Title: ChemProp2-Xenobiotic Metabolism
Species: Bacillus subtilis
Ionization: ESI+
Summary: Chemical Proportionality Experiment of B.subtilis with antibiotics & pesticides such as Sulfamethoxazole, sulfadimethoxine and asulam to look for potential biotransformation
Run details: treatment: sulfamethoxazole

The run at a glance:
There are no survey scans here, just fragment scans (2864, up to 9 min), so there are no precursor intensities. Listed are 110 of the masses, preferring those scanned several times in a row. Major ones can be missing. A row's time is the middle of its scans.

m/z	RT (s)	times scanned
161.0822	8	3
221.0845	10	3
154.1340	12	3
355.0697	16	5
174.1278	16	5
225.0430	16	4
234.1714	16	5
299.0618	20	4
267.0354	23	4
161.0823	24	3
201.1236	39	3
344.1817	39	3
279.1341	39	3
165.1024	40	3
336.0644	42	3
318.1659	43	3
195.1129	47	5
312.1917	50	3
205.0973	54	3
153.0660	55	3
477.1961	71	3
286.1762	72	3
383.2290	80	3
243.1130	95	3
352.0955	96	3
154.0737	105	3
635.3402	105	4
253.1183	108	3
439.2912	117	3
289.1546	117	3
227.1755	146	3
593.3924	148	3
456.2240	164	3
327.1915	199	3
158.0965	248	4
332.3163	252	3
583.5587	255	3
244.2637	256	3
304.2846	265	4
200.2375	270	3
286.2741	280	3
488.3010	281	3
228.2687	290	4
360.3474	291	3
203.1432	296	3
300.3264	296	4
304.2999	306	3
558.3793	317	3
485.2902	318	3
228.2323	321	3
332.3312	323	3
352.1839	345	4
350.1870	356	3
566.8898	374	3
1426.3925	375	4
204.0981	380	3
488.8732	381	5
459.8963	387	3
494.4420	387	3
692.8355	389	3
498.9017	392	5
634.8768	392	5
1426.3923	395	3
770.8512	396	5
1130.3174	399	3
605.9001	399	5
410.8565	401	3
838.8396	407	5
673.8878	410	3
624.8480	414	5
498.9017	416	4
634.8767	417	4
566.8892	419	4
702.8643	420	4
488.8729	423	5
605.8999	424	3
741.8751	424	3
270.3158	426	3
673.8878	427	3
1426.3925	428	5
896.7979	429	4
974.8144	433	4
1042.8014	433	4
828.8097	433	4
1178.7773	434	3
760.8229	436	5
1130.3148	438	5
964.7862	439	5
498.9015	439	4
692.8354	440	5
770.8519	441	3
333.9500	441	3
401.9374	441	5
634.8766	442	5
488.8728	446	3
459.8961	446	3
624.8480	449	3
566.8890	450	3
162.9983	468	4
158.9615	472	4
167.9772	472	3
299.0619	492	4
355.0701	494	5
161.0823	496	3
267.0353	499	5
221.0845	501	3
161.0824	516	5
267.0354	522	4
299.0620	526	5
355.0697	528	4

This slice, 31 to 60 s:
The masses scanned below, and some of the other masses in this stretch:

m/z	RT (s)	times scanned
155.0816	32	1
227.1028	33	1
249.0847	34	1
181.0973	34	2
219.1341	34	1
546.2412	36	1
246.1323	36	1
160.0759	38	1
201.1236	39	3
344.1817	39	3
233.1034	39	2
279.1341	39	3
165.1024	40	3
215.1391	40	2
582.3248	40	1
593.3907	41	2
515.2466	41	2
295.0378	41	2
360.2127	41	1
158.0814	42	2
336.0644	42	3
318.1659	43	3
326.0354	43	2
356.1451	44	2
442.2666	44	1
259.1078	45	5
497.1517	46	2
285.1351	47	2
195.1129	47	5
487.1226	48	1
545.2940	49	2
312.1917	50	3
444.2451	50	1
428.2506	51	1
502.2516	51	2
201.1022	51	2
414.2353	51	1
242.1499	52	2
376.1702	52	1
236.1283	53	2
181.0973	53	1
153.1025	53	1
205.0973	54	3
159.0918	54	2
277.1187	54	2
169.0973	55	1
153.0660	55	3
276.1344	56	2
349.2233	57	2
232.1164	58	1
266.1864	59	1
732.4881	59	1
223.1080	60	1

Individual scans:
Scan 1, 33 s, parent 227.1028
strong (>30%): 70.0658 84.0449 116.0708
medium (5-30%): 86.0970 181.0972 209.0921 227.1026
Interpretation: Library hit: PyroGlu-Pro; C10H14N2O4; [M+H]+; O=C1CCC(C(=O)N2CCCC2C(=O)O)N1.
Peaks: 70.0658 C4H8N+ pyrrolinium (proline/pyrrolidine immonium); 84.0449 C4H6NO+ (*C1CCC(=O)N1); 86.0970 C5H12N+; 116.0708 C5H10NO2+; 181.0972 C9H13N2O2+ (loss of CH2O2); 209.0921 C10H13N2O3+ (loss of H2O); 227.1026 precursor

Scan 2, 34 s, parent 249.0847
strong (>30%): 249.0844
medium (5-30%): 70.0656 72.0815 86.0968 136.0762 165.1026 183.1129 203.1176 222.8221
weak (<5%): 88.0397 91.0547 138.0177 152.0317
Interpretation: Elutes with scan 1, and the two masses fit one molecule, C10H14N2O4, as [M+H]+ there and [M+Na]+ here. That would make the ion C10H14N2NaO4+.
Peaks: 70.0656 C4H8N+; 72.0815 C4H10N+; 86.0968 C5H12N+; 88.0397 C3H6NO2+; 91.0547 C7H7+; 136.0762 C8H10NO+; 152.0317 C5H7NNaO3+ (loss of C5H7NO); 165.1026 C9H13N2O+ (loss of CHNaO3); 249.0844 precursor

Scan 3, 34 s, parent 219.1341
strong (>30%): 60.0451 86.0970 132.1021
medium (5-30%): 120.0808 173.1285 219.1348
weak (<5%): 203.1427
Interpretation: Serylleucine, C9H18N2O4, [M+H]+, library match (level 2). SMILES CC(C)CC(NC(=O)C(N)CO)C(=O)O Stereochemistry is not determined. Class: Carboxylic acids and derivatives.
Peaks: 60.0451 C2H6NO+; 86.0970 C5H12N+; 132.1021 C6H14NO2+ (loss of C3H5NO2); 173.1285 C8H17N2O2+ (loss of CH2O2); 219.1348 precursor

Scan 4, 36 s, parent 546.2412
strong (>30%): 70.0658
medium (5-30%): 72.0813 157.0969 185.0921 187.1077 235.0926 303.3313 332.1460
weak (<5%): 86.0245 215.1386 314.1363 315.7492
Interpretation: Likely formula C22H35N5O11 ([M+H]+, ion C22H36N5O11+). (p = 0.97).
Peaks: 70.0658 C4H8N+; 72.0813 C4H10N+; 86.0245 C3H4NO2+; 157.0969 C7H13N2O2+; 185.0921 C8H13N2O3+; 187.1077 C8H15N2O3+; 215.1386 C10H19N2O3+; 235.0926 C8H15N2O6+; 332.1460 C13H22N3O7+
Structure candidates for C22H35N5O11 [M+H]+, most likely first: CC(C)C(NC(=O)C(N)CC(=O)O)C(=O)N1CCCC1C(=O)NC(CO)C(=O)NC(CCC(=O)O)C(=O)O (in silico) 8%; CC(C)C(N)C(=O)NC(CC(=O)O)C(=O)N1CCCC1C(=O)NC(CO)C(=O)NC(CCC(=O)O)C(=O)O (in silico) 4%; something else 88%

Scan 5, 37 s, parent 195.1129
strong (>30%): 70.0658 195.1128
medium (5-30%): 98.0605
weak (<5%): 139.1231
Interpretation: [M+H]+ of C10H14N2O2; probably O=C1C2CCCN2C(=O)C2CCCN12 or a near isomer. (p = 0.75).
Peaks: 70.0658 C4H8N+; 98.0605 C5H8NO+ (loss of C5H7NO); 195.1128 precursor

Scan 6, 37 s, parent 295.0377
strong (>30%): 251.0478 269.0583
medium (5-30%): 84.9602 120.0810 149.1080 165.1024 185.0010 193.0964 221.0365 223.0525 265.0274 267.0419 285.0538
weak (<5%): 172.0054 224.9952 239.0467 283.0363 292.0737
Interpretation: Probably not a sample metabolite as such: iron adduct ion, FeC11H15N2O4+. A better scan would help confirm this. (p = 0.76)

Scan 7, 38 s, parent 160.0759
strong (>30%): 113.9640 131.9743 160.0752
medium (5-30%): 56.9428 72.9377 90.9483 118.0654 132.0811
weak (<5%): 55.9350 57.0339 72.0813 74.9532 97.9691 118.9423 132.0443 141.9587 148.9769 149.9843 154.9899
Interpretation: Ion formula C10H10NO+; adduct and structure open. A better scan would help confirm this. Much of the strong signal is not assigned to this ion.

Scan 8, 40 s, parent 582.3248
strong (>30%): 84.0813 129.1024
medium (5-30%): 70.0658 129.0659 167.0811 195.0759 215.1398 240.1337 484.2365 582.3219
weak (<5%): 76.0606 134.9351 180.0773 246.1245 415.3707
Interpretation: Likely formula C26H43N7O8 ([M+H]+, ion C26H44N7O8+). (p = 0.91).
Peaks: 70.0658 C4H8N+; 84.0813 C5H10N+; 129.0659 C5H9N2O2+; 129.1024 C6H13N2O+; 167.0811 C8H11N2O2+; 180.0773 C8H10N3O2+; 215.1398 C10H19N2O3+; 246.1245 C13H16N3O2+; 582.3219 precursor
Structure candidates for C26H43N7O8 [M+H]+, most likely first: CC(C)C(NC(=O)C1CCCN1C(=O)C(CCCCN)NC(=O)C(CCC(N)=O)NC(=O)C1CCC(=O)N1)C(=O)O (in silico) 21%; something else 79%

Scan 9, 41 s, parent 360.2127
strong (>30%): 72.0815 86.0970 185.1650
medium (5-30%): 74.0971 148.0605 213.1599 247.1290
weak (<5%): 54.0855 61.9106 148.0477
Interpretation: Likely formula C16H29N3O6 ([M+H]+, ion C16H30N3O6+). (p = 0.98). Likely class: Polypeptides.
Peaks: 72.0815 C4H10N+; 74.0971 C4H12N+; 86.0970 C5H12N+; 148.0605 C5H10NO4+; 185.1650 C10H21N2O+; 213.1599 C11H21N2O2+; 247.1290 C10H19N2O5+
Structure candidates for C16H29N3O6 [M+H]+, most likely first: Ile-Val-Glu, CCC(C)C(N)C(=O)NC(C(=O)NC(CCC(=O)O)C(=O)O)C(C)C 48%; Leu-Val-Glu, CC(C)CC(N)C(=O)NC(C(=O)NC(CCC(=O)O)C(=O)O)C(C)C 6%; Val-Ile-Glu, CCC(C)C(NC(=O)C(N)C(C)C)C(=O)NC(CCC(=O)O)C(=O)O 4%; something else 42%

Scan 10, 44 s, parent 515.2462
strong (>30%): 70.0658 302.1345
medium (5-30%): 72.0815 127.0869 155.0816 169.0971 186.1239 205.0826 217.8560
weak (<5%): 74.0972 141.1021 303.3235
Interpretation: Likely formula C21H34N6O9 ([M+H]+, ion C21H35N6O9+). (p = 0.99). Likely class: Carboxylic acids and derivatives.
Peaks: 70.0658 C4H8N+; 72.0815 C4H10N+; 74.0972 C4H12N+; 127.0869 C6H11N2O+; 155.0816 C7H11N2O2+; 169.0971 C8H13N2O2+; 186.1239 C8H16N3O2+; 205.0826 C7H13N2O5+; 302.1345 C12H20N3O6+
Structure candidates for C21H34N6O9 [M+H]+, most likely first: CC(C)C(NC(=O)C(N)CC(N)=O)C(=O)N1CCCC1C(=O)NCC(=O)NC(CCC(=O)O)C(=O)O (in silico) 21%; something else 79%

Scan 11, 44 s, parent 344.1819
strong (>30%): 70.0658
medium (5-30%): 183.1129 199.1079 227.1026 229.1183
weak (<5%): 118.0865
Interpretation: [M+H]+ of C15H25N3O6; probably Pro-Glu-Val, CC(C)C(NC(=O)C(CCC(=O)O)NC(=O)C1CCCN1)C(=O)O or a near isomer. (p = 0.77). Likely class: Carboxylic acids and derivatives.
Peaks: 70.0658 C4H8N+; 183.1129 C9H15N2O2+; 199.1079 C9H15N2O3+; 227.1026 C10H15N2O4+; 229.1183 C10H17N2O4+

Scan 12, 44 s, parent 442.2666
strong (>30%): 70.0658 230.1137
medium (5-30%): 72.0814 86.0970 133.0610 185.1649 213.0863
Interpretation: Likely formula C20H35N5O6 ([M+H]+, ion C20H36N5O6+). (p = 1.00).
Peaks: 70.0658 C4H8N+; 72.0814 C4H10N+; 86.0970 C5H12N+; 133.0610 C4H9N2O3+; 185.1649 C10H21N2O+; 213.0863 C7H11N5O3+•; 230.1137 C9H16N3O4+
Structure candidates for C20H35N5O6 [M+H]+, most likely first: CC(C)CC(N)C(=O)NC(C(=O)N1CCCC1C(=O)NC(CC(N)=O)C(=O)O)C(C)C (in silico) 7%; CCC(C)C(N)C(=O)NC(C(=O)N1CCCC1C(=O)NC(CC(N)=O)C(=O)O)C(C)C (in silico) 4%; something else 89%

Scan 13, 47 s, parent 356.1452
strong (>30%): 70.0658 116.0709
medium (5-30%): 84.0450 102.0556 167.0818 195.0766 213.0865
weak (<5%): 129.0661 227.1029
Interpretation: Likely formula C15H21N3O7 ([M+H]+, ion C15H22N3O7+). (p = 0.73).
Peaks: 70.0658 C4H8N+; 84.0450 C4H6NO+; 102.0556 C4H8NO2+; 116.0709 C5H10NO2+; 167.0818 C8H11N2O2+; 195.0766 C9H11N2O3+; 213.0865 C9H13N2O4+
Structure candidates, most likely first: Glu-Glu-Pro, NC(CCC(=O)O)C(=O)NC(CCC(=O)O)C(=O)N1CCCC1C(=O)O as [M+H-H2O]+ 18%; O=C(O)CCC(NC(=O)C1CCC(=O)N1)C(=O)N1CCCC1C(=O)O as [M+H]+ (in silico) 13%; something else 69%

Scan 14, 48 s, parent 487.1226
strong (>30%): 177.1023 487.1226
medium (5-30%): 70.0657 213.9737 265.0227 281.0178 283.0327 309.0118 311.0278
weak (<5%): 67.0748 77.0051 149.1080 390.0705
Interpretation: Small ions: 149.1080 C9H13N2+, 70.0657 C4H8N+. Commonly read as 70.0657 (proline immonium), though other structures fit. No formula scored well. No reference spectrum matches.

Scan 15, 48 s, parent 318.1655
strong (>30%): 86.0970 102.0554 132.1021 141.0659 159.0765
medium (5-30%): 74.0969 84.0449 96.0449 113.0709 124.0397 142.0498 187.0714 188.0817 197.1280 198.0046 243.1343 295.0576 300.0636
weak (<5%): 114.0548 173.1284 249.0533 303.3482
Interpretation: Likely formula C13H23N3O6 ([M+H]+, ion C13H24N3O6+). (p = 0.96).
Peaks: 74.0969 C4H12N+; 84.0449 C4H6NO+; 86.0970 C5H12N+; 96.0449 C5H6NO+; 102.0554 C4H8NO2+; 113.0709 C5H9N2O+; 114.0548 C5H8NO2+; 124.0397 C6H6NO2+; 132.1021 C6H14NO2+; 141.0659 C6H9N2O2+; 142.0498 C6H8NO3+; 159.0765 C6H11N2O3+; 187.0714 C7H11N2O4+; 188.0817 C10H10N3O+; 197.1280 C10H17N2O2+; 243.1343 C11H19N2O4+ (loss of C2H5NO2)
Structure candidates for C13H23N3O6 [M+H]+, most likely first: Glu-Gly-Ile, CCC(C)C(NC(=O)CNC(=O)C(N)CCC(=O)O)C(=O)O 9%; Glu-Gly-Leu, CC(C)CC(NC(=O)CNC(=O)C(N)CCC(=O)O)C(=O)O 4%; Gly-Glu-Ile, CCC(C)C(NC(=O)C(CCC(=O)O)NC(=O)CN)C(=O)O 4%; Gly-Glu-Leu, CC(C)CC(NC(=O)C(CCC(=O)O)NC(=O)CN)C(=O)O 3%; something else 80%

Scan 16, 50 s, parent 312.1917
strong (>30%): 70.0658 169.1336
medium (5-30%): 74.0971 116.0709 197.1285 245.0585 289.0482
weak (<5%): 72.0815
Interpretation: [M+H]+ of C15H25N3O4; a weak lead is Pro-Val-Pro, CC(C)C(NC(=O)C1CCCN1)C(=O)N1CCCC1C(=O)O or something close to it. (p = 0.63). Likely class: Carboxylic acids and derivatives.
Peaks: 70.0658 C4H8N+; 74.0971 C4H12N+; 116.0709 C5H10NO2+; 169.1336 C9H17N2O+; 197.1285 C10H17N2O2+

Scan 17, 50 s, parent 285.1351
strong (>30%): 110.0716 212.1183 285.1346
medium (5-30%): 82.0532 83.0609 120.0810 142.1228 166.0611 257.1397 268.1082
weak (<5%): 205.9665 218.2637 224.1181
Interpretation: [M+H]+ of C15H16N4O2; probably CYCLO(-HIS-PHE), O=C1NC(Cc2cnc[nH]2)C(=O)NC1Cc1ccccc1 or a near isomer. (p = 0.70). Likely class: Carboxylic acids and derivatives.
Peaks: 83.0609 C4H7N2+; 110.0716 C5H8N3+; 120.0810 C8H10N+; 166.0611 C7H8N3O2+; 212.1183 C13H14N3+ (loss of C2H3NO2); 257.1397 C14H17N4O+ (loss of CO); 268.1082 C15H14N3O2+ (loss of NH3); 285.1346 precursor

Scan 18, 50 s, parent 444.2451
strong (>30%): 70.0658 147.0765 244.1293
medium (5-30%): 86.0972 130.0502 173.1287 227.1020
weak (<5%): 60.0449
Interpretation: Likely formula C19H33N5O7 ([M+H]+, ion C19H34N5O7+). (p = 0.96).
Peaks: 60.0449 C2H6NO+; 70.0658 C4H8N+; 86.0972 C5H12N+; 130.0502 C5H8NO3+; 147.0765 C5H11N2O3+; 173.1287 C8H17N2O2+; 244.1293 C10H18N3O4+

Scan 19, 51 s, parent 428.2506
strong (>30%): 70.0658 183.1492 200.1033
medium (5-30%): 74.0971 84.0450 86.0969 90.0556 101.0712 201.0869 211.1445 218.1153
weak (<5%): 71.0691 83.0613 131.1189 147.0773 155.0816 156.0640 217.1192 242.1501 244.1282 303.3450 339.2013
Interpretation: [M+H]+ of C19H33N5O6; a weak lead is CCC(C)C(NC(=O)C1CCCN1)C(=O)NC(CCC(N)=O)C(=O)NC(C)C(=O)O or something close to it. (p = 0.53). Likely class: Polypeptides.
Peaks: 70.0658 C4H8N+; 74.0971 C4H12N+; 84.0450 C4H6NO+; 86.0969 C5H12N+; 90.0556 C3H8NO2+; 101.0712 C4H9N2O+; 147.0773 C5H11N2O3+; 183.1492 C10H19N2O+; 200.1033 C8H14N3O3+; 201.0869 C8H13N2O4+; 211.1445 C11H19N2O2+; 242.1501 C11H20N3O3+
Structure candidates for C19H33N5O6 [M+H]+, most likely first: CCC(C)C(NC(=O)C1CCCN1)C(=O)NC(CCC(N)=O)C(=O)NC(C)C(=O)O 24%; CC(C)CC(NC(=O)C1CCCN1)C(=O)NC(CCC(N)=O)C(=O)NC(C)C(=O)O 13%; something else 63%

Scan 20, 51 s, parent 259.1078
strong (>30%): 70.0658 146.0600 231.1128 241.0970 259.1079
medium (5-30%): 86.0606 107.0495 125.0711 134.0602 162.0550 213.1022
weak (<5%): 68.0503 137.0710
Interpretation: Likely formula C14H14N2O3 ([M+H]+, ion C14H15N2O3+). (p = 0.81).
Peaks: 70.0658 C4H8N+; 86.0606 C4H8NO+; 107.0495 C7H7O+; 125.0711 C6H9N2O+; 134.0602 C8H8NO+; 146.0600 C9H8NO+; 162.0550 C9H8NO2+ (loss of C5H7NO); 213.1022 C13H13N2O+ (loss of CH2O2); 231.1128 C13H15N2O2+ (loss of CO); 241.0970 C14H13N2O2+ (loss of H2O); 259.1079 precursor
Structure candidates for C14H14N2O3 [M+H]+, most likely first: O=C1NC(=Cc2ccc(O)cc2)C(=O)N2CCCC12 (in silico) 13%; O=C1C(=Cc2ccccc2)NC(=O)C2(O)CCCN12 3%; something else 84%

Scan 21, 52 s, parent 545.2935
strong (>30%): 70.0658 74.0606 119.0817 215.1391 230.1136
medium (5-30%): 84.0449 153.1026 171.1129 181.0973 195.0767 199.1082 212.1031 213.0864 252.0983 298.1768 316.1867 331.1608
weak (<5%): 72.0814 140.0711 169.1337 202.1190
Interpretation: Likely formula C23H40N6O9 ([M+H]+, ion C23H41N6O9+). (p = 0.97). Likely class: Polypeptides.
Peaks: 70.0658 C4H8N+; 74.0606 C3H8NO+; 84.0449 C4H6NO+; 119.0817 C4H11N2O2+; 153.1026 C8H13N2O+; 171.1129 C8H15N2O2+; 181.0973 C9H13N2O2+; 195.0767 C9H11N2O3+; 199.1082 C9H15N2O3+; 212.1031 C9H14N3O3+; 215.1391 C10H19N2O3+; 230.1136 C9H16N3O4+; 252.0983 C11H14N3O4+; 298.1768 C14H24N3O4+; 316.1867 C14H26N3O5+

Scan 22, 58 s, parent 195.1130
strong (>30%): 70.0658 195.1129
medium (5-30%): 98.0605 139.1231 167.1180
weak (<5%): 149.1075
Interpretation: [M+H]+ of C10H14N2O2; a weak lead is O=C1C2CCCN2C(=O)C2CCCN12 or something close to it. (p = 0.52).
Peaks: 70.0658 C4H8N+; 98.0605 C5H8NO+ (loss of C5H7NO); 139.1231 C8H15N2+ (loss of C2O2); 149.1075 C9H13N2+ (loss of CH2O2); 167.1180 C9H15N2O+ (loss of CO); 195.1129 precursor
Structure candidates for C10H14N2O2 [M+H]+, most likely first: O=C1C2CCCN2C(=O)C2CCCN12 44%; something else 56%

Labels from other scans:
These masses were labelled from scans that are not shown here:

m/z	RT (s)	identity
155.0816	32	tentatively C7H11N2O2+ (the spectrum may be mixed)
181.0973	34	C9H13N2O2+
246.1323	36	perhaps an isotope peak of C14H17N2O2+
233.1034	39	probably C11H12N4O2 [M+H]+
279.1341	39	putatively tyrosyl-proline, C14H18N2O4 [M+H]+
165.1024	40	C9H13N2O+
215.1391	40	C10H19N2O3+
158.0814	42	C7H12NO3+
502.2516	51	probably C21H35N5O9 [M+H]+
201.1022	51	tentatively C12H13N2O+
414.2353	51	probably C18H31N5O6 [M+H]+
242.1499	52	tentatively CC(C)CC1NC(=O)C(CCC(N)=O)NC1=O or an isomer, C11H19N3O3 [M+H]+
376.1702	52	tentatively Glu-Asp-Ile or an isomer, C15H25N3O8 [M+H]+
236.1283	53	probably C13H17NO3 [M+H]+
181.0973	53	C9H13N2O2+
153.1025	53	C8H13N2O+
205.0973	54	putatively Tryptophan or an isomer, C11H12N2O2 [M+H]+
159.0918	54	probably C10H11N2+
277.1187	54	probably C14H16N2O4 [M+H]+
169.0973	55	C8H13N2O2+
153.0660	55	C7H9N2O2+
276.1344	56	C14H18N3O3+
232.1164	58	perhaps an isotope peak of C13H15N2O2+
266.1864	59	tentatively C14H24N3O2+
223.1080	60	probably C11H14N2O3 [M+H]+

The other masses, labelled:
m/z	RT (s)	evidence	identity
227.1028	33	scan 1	putatively PyroGlu-Pro, C10H14N2O4 [M+H]+
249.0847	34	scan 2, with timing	probably [M+Na]+ of the molecule that gives 227.1028 (putatively PyroGlu-Pro)
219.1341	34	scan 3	putatively Serylleucine or an isomer, C9H18N2O4 [M+H]+
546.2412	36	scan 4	probably C22H35N5O11 [M+H]+
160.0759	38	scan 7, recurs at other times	probably C10H10NO+ (the spectrum may be mixed) (perhaps background, or a peak's tail)
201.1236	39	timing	probably [M+H-H2O]+ of the molecule that gives 219.1341 (putatively Serylleucine or an isomer)
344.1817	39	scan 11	likely Pro-Glu-Val or an isomer, C15H25N3O6 [M+H]+
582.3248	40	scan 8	probably C26H43N7O8 [M+H]+
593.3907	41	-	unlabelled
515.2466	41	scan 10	probably C21H34N6O9 [M+H]+
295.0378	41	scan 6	probably an iron adduct ion
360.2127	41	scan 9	probably C16H29N3O6 [M+H]+
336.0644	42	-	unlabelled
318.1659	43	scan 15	probably C13H23N3O6 [M+H]+
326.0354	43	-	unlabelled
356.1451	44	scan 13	probably C15H21N3O7 [M+H]+
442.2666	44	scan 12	probably C20H35N5O6 [M+H]+
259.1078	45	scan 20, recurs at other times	probably C14H14N2O3 [M+H]+ (perhaps background, or a peak's tail)
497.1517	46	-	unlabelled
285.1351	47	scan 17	likely CYCLO(-HIS-PHE) or an isomer, C15H16N4O2 [M+H]+
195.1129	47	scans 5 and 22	likely O=C1C2CCCN2C(=O)C2CCCN12 or an isomer, C10H14N2O2 [M+H]+
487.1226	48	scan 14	unlabelled
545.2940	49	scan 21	probably C23H40N6O9 [M+H]+
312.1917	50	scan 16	tentatively Pro-Val-Pro or an isomer, C15H25N3O4 [M+H]+
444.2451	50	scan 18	probably C19H33N5O7 [M+H]+
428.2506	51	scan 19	tentatively CCC(C)C(NC(=O)C1CCCN1)C(=O)NC(CCC(N)=O)C(=O)NC(C)C(=O)O or an isomer, C19H33N5O6 [M+H]+
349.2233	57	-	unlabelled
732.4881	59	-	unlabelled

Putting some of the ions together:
- At 33 s, 2 masses probably come from one molecule, putatively PyroGlu-Pro (C10H14N2O4): 227.1028 [M+H]+ and 249.0847 [M+Na]+.
- At 34 s, 2 masses probably come from one molecule, putatively Serylleucine or an isomer (C9H18N2O4): 219.1341 [M+H]+ and 201.1236 [M+H-H2O]+.